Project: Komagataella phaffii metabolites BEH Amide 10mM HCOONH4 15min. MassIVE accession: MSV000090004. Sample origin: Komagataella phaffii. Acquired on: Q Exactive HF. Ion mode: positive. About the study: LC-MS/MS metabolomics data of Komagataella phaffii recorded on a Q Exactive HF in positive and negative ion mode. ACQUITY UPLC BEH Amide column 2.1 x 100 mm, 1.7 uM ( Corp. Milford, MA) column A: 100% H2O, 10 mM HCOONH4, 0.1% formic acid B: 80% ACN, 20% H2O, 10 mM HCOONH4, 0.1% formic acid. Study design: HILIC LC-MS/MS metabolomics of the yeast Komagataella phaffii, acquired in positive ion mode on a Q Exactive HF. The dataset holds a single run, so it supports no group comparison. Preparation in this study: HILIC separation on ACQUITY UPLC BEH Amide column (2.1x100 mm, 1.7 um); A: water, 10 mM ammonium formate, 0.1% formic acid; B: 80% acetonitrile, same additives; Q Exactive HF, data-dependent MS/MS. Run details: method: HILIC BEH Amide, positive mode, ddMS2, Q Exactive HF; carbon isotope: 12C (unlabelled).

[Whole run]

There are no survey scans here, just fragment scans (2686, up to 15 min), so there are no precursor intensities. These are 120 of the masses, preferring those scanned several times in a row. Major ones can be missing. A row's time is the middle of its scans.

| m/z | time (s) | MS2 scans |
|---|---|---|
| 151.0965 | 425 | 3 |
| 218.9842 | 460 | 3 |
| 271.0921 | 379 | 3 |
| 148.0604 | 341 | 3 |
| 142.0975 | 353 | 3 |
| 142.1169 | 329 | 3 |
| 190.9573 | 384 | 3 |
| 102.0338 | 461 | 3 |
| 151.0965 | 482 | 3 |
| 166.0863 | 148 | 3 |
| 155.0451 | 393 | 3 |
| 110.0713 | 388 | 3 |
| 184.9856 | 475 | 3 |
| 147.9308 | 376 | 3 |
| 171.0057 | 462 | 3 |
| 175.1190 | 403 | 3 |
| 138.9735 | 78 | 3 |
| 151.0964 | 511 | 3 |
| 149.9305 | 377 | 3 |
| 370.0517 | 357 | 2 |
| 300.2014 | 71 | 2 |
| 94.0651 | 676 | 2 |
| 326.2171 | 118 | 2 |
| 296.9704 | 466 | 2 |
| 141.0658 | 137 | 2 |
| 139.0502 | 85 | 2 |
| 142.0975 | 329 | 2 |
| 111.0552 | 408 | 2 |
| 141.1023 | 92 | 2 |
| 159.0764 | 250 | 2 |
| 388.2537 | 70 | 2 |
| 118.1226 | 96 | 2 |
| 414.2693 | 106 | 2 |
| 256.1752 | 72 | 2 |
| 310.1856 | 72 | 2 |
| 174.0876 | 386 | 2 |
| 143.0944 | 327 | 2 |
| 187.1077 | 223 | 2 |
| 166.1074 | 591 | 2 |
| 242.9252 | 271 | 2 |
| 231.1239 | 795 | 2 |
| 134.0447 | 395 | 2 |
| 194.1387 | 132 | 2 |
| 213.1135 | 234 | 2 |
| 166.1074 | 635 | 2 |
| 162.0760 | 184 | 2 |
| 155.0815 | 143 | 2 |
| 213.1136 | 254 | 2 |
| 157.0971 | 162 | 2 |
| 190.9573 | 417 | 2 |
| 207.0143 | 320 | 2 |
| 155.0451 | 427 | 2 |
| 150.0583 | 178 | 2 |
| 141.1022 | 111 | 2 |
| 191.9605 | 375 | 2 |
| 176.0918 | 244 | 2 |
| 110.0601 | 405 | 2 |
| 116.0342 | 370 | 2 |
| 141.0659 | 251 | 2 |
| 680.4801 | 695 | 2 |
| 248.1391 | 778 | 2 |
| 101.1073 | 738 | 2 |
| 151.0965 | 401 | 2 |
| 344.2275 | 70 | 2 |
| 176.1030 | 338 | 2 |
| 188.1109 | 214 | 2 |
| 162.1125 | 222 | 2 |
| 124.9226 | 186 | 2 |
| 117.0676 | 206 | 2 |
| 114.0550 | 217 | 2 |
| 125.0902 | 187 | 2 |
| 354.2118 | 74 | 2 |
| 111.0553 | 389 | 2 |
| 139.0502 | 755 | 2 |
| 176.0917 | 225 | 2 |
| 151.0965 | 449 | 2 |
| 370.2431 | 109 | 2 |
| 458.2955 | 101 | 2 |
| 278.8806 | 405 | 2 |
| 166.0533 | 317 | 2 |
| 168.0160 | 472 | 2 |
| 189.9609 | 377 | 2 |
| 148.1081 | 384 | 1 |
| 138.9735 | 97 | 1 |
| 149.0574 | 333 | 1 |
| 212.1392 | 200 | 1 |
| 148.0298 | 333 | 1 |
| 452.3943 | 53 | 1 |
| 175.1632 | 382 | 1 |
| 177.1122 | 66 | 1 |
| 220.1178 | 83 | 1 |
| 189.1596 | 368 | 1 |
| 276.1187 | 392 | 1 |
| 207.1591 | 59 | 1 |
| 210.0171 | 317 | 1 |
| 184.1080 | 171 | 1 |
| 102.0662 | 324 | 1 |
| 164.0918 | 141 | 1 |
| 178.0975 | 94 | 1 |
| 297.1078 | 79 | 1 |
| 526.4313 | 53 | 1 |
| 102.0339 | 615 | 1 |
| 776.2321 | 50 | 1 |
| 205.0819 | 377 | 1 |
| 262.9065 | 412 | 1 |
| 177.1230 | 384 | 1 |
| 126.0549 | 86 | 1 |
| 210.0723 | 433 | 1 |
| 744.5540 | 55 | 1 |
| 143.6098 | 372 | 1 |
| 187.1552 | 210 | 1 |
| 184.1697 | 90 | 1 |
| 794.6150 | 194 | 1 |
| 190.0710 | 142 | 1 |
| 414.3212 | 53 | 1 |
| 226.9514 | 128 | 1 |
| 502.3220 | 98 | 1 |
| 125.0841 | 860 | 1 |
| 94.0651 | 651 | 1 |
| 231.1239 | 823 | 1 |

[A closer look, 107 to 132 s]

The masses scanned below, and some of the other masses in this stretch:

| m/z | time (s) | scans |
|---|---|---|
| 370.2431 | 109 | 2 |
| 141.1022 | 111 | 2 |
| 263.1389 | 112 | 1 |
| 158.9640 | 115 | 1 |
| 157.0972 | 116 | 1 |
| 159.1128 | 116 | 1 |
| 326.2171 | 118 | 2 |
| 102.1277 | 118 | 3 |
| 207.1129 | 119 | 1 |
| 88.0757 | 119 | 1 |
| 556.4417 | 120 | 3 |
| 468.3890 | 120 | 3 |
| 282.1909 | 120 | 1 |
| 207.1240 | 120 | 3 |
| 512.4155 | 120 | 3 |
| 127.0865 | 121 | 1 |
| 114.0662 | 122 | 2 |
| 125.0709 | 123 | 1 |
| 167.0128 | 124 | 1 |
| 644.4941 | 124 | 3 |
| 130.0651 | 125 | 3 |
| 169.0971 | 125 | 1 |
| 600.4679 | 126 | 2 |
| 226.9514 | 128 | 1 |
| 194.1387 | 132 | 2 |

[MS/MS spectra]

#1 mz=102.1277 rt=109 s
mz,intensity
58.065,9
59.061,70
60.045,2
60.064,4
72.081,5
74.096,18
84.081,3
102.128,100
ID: Composition C6H16N+; not identified further.

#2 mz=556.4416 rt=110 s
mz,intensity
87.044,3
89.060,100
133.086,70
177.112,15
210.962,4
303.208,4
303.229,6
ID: [M+NH4]+ of C28H58O9; a weak lead is Octaethylene glycol monododecyl ether, CCCCCCCCCCCCOCCOCCOCCOCCOCCOCCOCCOCCO or something close to it. Estimated probability 0.52. Likely class: Organooxygen compounds.
Fragment ions:
177.112 C8H17O4+
133.086 C6H13O3+
89.060 C4H9O2+
Structure candidates for C28H58O9 [M+NH4]+, most likely first:
Octaethylene glycol monododecyl ether, CCCCCCCCCCCCOCCOCCOCCOCCOCCOCCOCCOCCO (0.33)
something else (0.67)

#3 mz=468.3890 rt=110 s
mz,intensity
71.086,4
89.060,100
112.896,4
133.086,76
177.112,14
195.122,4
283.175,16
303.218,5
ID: Likely formula C24H50O7 ([M+NH4]+, ion C24H54NO7+). Estimated probability 0.83. Likely class: Organooxygen compounds.
Fragment ions:
283.175 C12H27O7+ (loss of C12H27N)
195.122 C8H19O5+
71.086 C5H11+
Structure candidates for C24H50O7 [M+NH4]+, most likely first:
Hexaethylene glycol monododecyl ether, CCCCCCCCCCCCOCCOCCOCCOCCOCCOCCO (0.21)
CCCCCCCCCCC(C)OCCOCCOCCOCCOCCOCCO (in silico) (0.05)
something else (0.74)

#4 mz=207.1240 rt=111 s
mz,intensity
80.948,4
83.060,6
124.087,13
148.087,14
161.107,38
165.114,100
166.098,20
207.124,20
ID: Likely formula C10H14N4O ([M+H]+, ion C10H15N4O+). A better scan would help confirm this. Estimated probability 0.75.
Fragment ions:
207.124 C10H15N4O+ (precursor)
166.098 C8H12N3O+ (loss of C2H3N)
165.114 C8H13N4+ (loss of C2H2O)
148.087 C8H10N3+ (loss of C2H5NO)
124.087 C6H10N3+ (loss of C4H5NO)
83.060 C4H7N2+ (loss of C6H8N2O)

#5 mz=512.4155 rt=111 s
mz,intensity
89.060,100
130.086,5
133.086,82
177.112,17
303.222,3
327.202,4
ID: Likely formula C26H54O8 ([M+NH4]+, ion C26H58NO8+). Estimated probability 0.93. Likely class: Organooxygen compounds.
Fragment ions:
177.112 C8H17O4+
133.086 C6H13O3+
89.060 C4H9O2+
Structure candidates for C26H54O8 [M+NH4]+, most likely first:
Dodecylheptaglycol, CCCCCCCCCCCCOCCOCCOCCOCCOCCOCCOCCO (0.16)
CCCCCCCCCCC(C)OCCOCCOCCOCCOCCOCCOCCO (in silico) (0.04)
something else (0.80)

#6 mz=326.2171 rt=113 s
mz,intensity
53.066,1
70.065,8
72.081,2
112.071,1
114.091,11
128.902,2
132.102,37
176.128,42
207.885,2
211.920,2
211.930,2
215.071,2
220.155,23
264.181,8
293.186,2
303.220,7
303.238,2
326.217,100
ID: Likely formula C14H31NO7 ([M+H]+, ion C14H32NO7+). Estimated probability 0.93.
Fragment ions:
326.217 C14H32NO7+ (precursor)
264.181 C12H26NO5+ (loss of C2H6O2)
220.155 C10H22NO4+ (loss of C4H10O3)
176.128 C8H18NO3+ (loss of C6H14O4)
132.102 C6H14NO2+ (loss of C8H18O5)
114.091 C6H12NO+
72.081 C4H10N+
70.065 C4H8N+
Structure candidates for C14H31NO7 [M+H]+, most likely first:
OCCOCCOCCNCCOCCOCCOCCO (0.41)
OCCOCCOCCN(CCOCCO)CCOCCO (0.21)
2-[bis[2-[2-(2-hydroxyethoxy)ethoxy]ethyl]amino]ethanol, OCCOCCOCCN(CCO)CCOCCOCCO (0.12)
OCCOCCNCCOCCOCCOCCOCCO (0.04)
OCCOCCOCCOCCN(CCO)CCOCCO (0.04)
something else (0.18)

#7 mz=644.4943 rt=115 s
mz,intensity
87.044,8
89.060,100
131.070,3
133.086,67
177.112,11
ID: Likely formula C32H66O11 ([M+NH4]+, ion C32H70NO11+). Estimated probability 0.88. Likely class: Organooxygen compounds.
Fragment ions:
177.112 C8H17O4+
133.086 C6H13O3+
89.060 C4H9O2+
87.044 C4H7O2+
Structure candidates for C32H66O11 [M+NH4]+, most likely first:
CCCCCCCCCCCCOCCOCCOCCOCCOCCOCCOCCOCCOCCOCCO (0.20)
CC(C)CC(C)CC(CC(C)C)OCCOCCOCCOCCOCCOCCOCCOCCOCCOCCO (0.06)
CCCCCCCCCCC(C)OCCOCCOCCOCCOCCOCCOCCOCCOCCOCCO (in silico) (0.04)
something else (0.70)

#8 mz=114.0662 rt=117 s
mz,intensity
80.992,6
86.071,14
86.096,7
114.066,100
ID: Likely formula C4H7N3O ([M+H]+, ion C4H8N3O+). Estimated probability 0.98.
Fragment ions:
114.066 C4H8N3O+ (precursor)
86.071 C3H8N3+ (loss of CO)
Structure candidates for C4H7N3O [M+H]+, most likely first:
Creatinine, CN1CC(=O)NC1=N (0.30)
something else (0.70)

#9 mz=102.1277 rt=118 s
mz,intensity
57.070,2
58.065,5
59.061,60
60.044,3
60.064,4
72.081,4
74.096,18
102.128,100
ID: Composition C6H16N+; not identified further.

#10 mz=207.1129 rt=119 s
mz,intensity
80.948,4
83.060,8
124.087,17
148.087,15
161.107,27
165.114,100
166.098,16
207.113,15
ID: Losses from the precursor: CH2O2 to 161.107. By mass alone: 166.098 C8H12N3O+, 165.114 C8H13N4+, 161.107 C10H13N2+, 148.087 C8H10N3+, 83.060 C4H7N2+. No formula scored well. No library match.

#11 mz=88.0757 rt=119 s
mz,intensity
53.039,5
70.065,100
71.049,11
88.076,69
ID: Composition C4H10NO+; not identified further. May be an in-source fragment. Estimated probability 1.00.
Fragment ions:
88.076 C4H10NO+ (precursor)
71.049 C4H7O+ (loss of NH3)
70.065 C4H8N+ (loss of H2O)
53.039 C4H5+ (loss of H2O + NH3)

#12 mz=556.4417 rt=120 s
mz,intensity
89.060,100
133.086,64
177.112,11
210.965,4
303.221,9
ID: [M+NH4]+ of C28H58O9; a weak lead is Octaethylene glycol monododecyl ether, CCCCCCCCCCCCOCCOCCOCCOCCOCCOCCOCCOCCO or something close to it. Estimated probability 0.52. Likely class: Organooxygen compounds.
Fragment ions:
177.112 C8H17O4+
133.086 C6H13O3+
89.060 C4H9O2+
Structure candidates for C28H58O9 [M+NH4]+, most likely first:
Octaethylene glycol monododecyl ether, CCCCCCCCCCCCOCCOCCOCCOCCOCCOCCOCCOCCO (0.41)
something else (0.59)

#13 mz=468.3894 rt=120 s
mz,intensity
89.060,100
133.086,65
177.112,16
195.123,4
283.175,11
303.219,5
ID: Likely formula C24H50O7 ([M+NH4]+, ion C24H54NO7+). Estimated probability 0.83. Likely class: Organooxygen compounds.
Fragment ions:
283.175 C12H27O7+ (loss of C12H27N)
195.123 C8H19O5+
Structure candidates for C24H50O7 [M+NH4]+, most likely first:
Hexaethylene glycol monododecyl ether, CCCCCCCCCCCCOCCOCCOCCOCCOCCOCCO (0.21)
CCCCCCCCCCC(C)OCCOCCOCCOCCOCCOCCO (in silico) (0.05)
something else (0.74)

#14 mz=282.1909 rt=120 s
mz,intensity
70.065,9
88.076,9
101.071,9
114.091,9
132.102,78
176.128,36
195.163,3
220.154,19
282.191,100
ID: Likely formula C12H27NO6 ([M+H]+, ion C12H28NO6+). Estimated probability 0.98.
Fragment ions:
282.191 C12H28NO6+ (precursor)
220.154 C10H22NO4+ (loss of C2H6O2)
176.128 C8H18NO3+ (loss of C4H10O3)
132.102 C6H14NO2+ (loss of C6H14O4)
114.091 C6H12NO+
88.076 C4H10NO+ (loss of C8H18O5)
70.065 C4H8N+
Structure candidates for C12H27NO6 [M+H]+, most likely first:
OCCOCCOCCOCCN(CCO)CCO (0.43)
OCCOCCNCCOCCOCCOCCO (0.10)
OCCNCCOCCOCCOCCOCCO (0.04)
2-[2-[bis[2-(2-hydroxyethoxy)ethyl]amino]ethoxy]ethanol, OCCOCCN(CCOCCO)CCOCCO (0.03)
something else (0.40)

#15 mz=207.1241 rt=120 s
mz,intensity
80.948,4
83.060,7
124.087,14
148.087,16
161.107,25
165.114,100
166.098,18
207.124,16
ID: Likely formula C10H14N4O ([M+H]+, ion C10H15N4O+). Estimated probability 0.79.
Fragment ions:
207.124 C10H15N4O+ (precursor)
166.098 C8H12N3O+ (loss of C2H3N)
165.114 C8H13N4+ (loss of C2H2O)
148.087 C8H10N3+ (loss of C2H5NO)
124.087 C6H10N3+ (loss of C4H5NO)
83.060 C4H7N2+ (loss of C6H8N2O)

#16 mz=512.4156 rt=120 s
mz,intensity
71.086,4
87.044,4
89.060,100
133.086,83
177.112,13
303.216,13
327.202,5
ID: Likely formula C26H54O8 ([M+NH4]+, ion C26H58NO8+). Estimated probability 0.95. Likely class: Organooxygen compounds.
Fragment ions:
327.202 C14H31O8+ (loss of C12H27N)
177.112 C8H17O4+
133.086 C6H13O3+
89.060 C4H9O2+

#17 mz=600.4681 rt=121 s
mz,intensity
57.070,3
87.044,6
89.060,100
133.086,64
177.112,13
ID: Polidocanol, CCCCCCCCCCCCOCCOCCOCCOCCOCCOCCOCCOCCOCCO or a close isomer (C30H62O10, [M+NH4]+). Estimated probability 0.98. Likely class: Organooxygen compounds.
Fragment ions:
177.112 C8H17O4+
133.086 C6H13O3+
89.060 C4H9O2+
87.044 C4H7O2+
Structure candidates for C30H62O10 [M+NH4]+, most likely first:
Polidocanol, CCCCCCCCCCCCOCCOCCOCCOCCOCCOCCOCCOCCOCCO (0.44)
something else (0.56)

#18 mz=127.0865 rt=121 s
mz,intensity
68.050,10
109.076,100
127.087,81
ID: Likely formula C6H10N2O ([M+H]+, ion C6H11N2O+). Estimated probability 0.93.
Fragment ions:
127.087 C6H11N2O+ (precursor)
109.076 C6H9N2+ (loss of H2O)
68.050 C4H6N+ (loss of C2H5NO)

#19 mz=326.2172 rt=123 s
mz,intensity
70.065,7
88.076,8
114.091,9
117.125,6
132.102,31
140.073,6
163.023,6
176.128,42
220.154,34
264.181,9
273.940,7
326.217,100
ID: Likely formula C14H31NO7 ([M+H]+, ion C14H32NO7+). Estimated probability 0.93.
Fragment ions:
326.217 C14H32NO7+ (precursor)
264.181 C12H26NO5+ (loss of C2H6O2)
220.154 C10H22NO4+ (loss of C4H10O3)
176.128 C8H18NO3+ (loss of C6H14O4)
132.102 C6H14NO2+ (loss of C8H18O5)
114.091 C6H12NO+
88.076 C4H10NO+
70.065 C4H8N+
Structure candidates for C14H31NO7 [M+H]+, most likely first:
OCCOCCOCCNCCOCCOCCOCCO (0.41)
OCCOCCOCCN(CCOCCO)CCOCCO (0.21)
2-[bis[2-[2-(2-hydroxyethoxy)ethoxy]ethyl]amino]ethanol, OCCOCCOCCN(CCO)CCOCCOCCO (0.12)
OCCOCCNCCOCCOCCOCCOCCO (0.04)
OCCOCCOCCOCCN(CCO)CCOCCO (0.04)
something else (0.18)

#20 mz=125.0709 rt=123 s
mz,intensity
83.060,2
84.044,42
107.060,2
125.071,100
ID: Composition C6H9N2O+; not identified further. Estimated probability 1.00.
Fragment ions:
125.071 C6H9N2O+ (precursor)
107.060 C6H7N2+ (loss of H2O)
84.044 C4H6NO+ (loss of C2H3N)
83.060 C4H7N2+ (loss of C2H2O)

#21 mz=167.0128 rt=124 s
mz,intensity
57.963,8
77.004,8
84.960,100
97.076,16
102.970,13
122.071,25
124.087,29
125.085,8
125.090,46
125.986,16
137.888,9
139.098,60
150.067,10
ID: No formula scored well. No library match.

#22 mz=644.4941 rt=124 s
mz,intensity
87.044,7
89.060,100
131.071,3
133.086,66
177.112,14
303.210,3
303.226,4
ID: Likely formula C32H66O11 ([M+NH4]+, ion C32H70NO11+). Estimated probability 0.87. Likely class: Organooxygen compounds.
Fragment ions:
177.112 C8H17O4+
133.086 C6H13O3+
89.060 C4H9O2+
87.044 C4H7O2+
Structure candidates for C32H66O11 [M+NH4]+, most likely first:
CCCCCCCCCCCCOCCOCCOCCOCCOCCOCCOCCOCCOCCOCCO (0.20)
CC(C)CC(C)CC(CC(C)C)OCCOCCOCCOCCOCCOCCOCCOCCOCCOCCO (0.06)
CCCCCCCCCCC(C)OCCOCCOCCOCCOCCOCCOCCOCCOCCOCCO (in silico) (0.04)
something else (0.70)

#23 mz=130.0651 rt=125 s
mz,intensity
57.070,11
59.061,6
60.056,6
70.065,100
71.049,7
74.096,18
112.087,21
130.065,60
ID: Tentative composition C9H8N+.

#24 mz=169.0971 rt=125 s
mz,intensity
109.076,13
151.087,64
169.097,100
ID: Likely formula C8H12N2O2 ([M+H]+, ion C8H13N2O2+). Estimated probability 1.00. Likely class: Azoles.
Fragment ions:
169.097 C8H13N2O2+ (precursor)
151.087 C8H11N2O+ (loss of H2O)
109.076 C6H9N2+ (loss of C2H4O2)

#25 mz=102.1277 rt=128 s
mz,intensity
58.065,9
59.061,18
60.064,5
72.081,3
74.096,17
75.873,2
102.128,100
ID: Likely formula C6H15N ([M+H]+, ion C6H16N+). Estimated probability 0.92. Likely class: Organonitrogen compounds.
Fragment ions:
102.128 C6H16N+ (precursor)
74.096 C4H12N+ (loss of C2H4)
72.081 C4H10N+ (loss of C2H6)
58.065 C3H8N+ (loss of C3H8)
Structure candidates for C6H15N [M+H]+, most likely first:
Triethylamine, CCN(CC)CC (0.34)
N,N-dimethylbutylamine, CCCCN(C)C (0.04)
hexylamine, CCCCCCN (0.03)
something else (0.59)

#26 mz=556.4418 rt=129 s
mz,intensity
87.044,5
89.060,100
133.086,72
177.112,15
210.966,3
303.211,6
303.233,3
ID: [M+NH4]+ of C28H58O9; a weak lead is Octaethylene glycol monododecyl ether, CCCCCCCCCCCCOCCOCCOCCOCCOCCOCCOCCOCCO or something close to it. Estimated probability 0.53. Likely class: Organooxygen compounds.
Fragment ions:
177.112 C8H17O4+
133.086 C6H13O3+
89.060 C4H9O2+
87.044 C4H7O2+
Structure candidates for C28H58O9 [M+NH4]+, most likely first:
Octaethylene glycol monododecyl ether, CCCCCCCCCCCCOCCOCCOCCOCCOCCOCCOCCOCCO (0.41)
something else (0.59)

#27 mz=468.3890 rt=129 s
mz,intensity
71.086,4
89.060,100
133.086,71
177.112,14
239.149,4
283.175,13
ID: Likely formula C24H50O7 ([M+NH4]+, ion C24H54NO7+). Estimated probability 0.89. Likely class: Organooxygen compounds.
Fragment ions:
283.175 C12H27O7+ (loss of C12H27N)
Structure candidates for C24H50O7 [M+NH4]+, most likely first:
Hexaethylene glycol monododecyl ether, CCCCCCCCCCCCOCCOCCOCCOCCOCCOCCO (0.10)
CCCCCCCCCCC(C)OCCOCCOCCOCCOCCOCCO (in silico) (0.05)
CCCCCCCC(CCCC)OCCOCCOCCOCCOCCOCCO (0.04)
something else (0.81)

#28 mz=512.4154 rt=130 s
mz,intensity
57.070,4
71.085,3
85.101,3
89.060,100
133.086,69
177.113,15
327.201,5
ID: Likely formula C26H54O8 ([M+NH4]+, ion C26H58NO8+). Estimated probability 0.93. Likely class: Organooxygen compounds.
Fragment ions:
327.201 C14H31O8+ (loss of C12H27N)
177.113 C8H17O4+
133.086 C6H13O3+
89.060 C4H9O2+
Structure candidates for C26H54O8 [M+NH4]+, most likely first:
Dodecylheptaglycol, CCCCCCCCCCCCOCCOCCOCCOCCOCCOCCOCCO (0.17)
CCCCCCCCCCC(C)OCCOCCOCCOCCOCCOCCOCCO (in silico) (0.04)
something else (0.79)

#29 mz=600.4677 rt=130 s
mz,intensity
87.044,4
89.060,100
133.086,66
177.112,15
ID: Polidocanol, CCCCCCCCCCCCOCCOCCOCCOCCOCCOCCOCCOCCOCCO or a close isomer (C30H62O10, [M+NH4]+). Estimated probability 0.93. Likely class: Organooxygen compounds.
Fragment ions:
177.112 C8H17O4+
133.086 C6H13O3+
89.060 C4H9O2+
Structure candidates for C30H62O10 [M+NH4]+, most likely first:
Polidocanol, CCCCCCCCCCCCOCCOCCOCCOCCOCCOCCOCCOCCOCCO (0.43)
something else (0.57)

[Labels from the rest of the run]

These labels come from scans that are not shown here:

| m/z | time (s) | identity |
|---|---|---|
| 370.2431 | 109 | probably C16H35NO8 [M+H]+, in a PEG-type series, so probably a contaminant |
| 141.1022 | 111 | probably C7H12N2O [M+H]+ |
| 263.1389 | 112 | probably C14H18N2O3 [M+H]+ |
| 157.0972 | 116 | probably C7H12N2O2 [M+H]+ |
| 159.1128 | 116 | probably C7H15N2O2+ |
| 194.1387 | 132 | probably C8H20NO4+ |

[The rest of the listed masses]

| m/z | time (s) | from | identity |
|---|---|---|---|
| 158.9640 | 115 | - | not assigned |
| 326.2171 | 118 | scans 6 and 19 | probably C14H31NO7 [M+H]+, in a PEG-type series, so probably a contaminant |
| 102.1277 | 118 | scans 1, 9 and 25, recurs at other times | probably C6H15N [M+H]+ (perhaps background, or a peak's tail) |
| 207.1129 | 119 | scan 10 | not assigned |
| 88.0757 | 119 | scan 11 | C4H10NO+ |
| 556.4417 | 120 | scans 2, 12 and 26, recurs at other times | tentatively Octaethylene glycol monododecyl ether or an isomer, C28H58O9 [M+NH4]+, usually a lab contaminant (perhaps background, or a peak's tail) |
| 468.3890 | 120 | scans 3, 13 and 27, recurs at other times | probably C24H50O7 [M+NH4]+ (perhaps background, or a peak's tail) |
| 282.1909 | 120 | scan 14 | probably C12H27NO6 [M+H]+, in a PEG-type series, so probably a contaminant |
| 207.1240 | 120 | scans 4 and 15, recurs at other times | probably C10H14N4O [M+H]+ (perhaps background, or a peak's tail) |
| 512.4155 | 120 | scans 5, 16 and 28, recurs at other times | probably C26H54O8 [M+NH4]+ (perhaps background, or a peak's tail) |
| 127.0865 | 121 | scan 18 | probably C6H10N2O [M+H]+ |
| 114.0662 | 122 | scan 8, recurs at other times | probably C4H7N3O [M+H]+ (perhaps background, or a peak's tail) |
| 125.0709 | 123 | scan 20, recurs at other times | C6H9N2O+ (perhaps background, or a peak's tail) |
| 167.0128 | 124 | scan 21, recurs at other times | not assigned (perhaps background, or a peak's tail) |
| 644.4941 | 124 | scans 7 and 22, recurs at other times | probably C32H66O11 [M+NH4]+ (perhaps background, or a peak's tail) |
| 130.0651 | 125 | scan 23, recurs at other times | tentatively C9H8N+ (perhaps background, or a peak's tail) |
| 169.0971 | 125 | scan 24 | probably C8H12N2O2 [M+H]+ |
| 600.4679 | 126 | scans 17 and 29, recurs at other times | Polidocanol or an isomer, C30H62O10 [M+NH4]+, usually a lab contaminant (perhaps background, or a peak's tail) |
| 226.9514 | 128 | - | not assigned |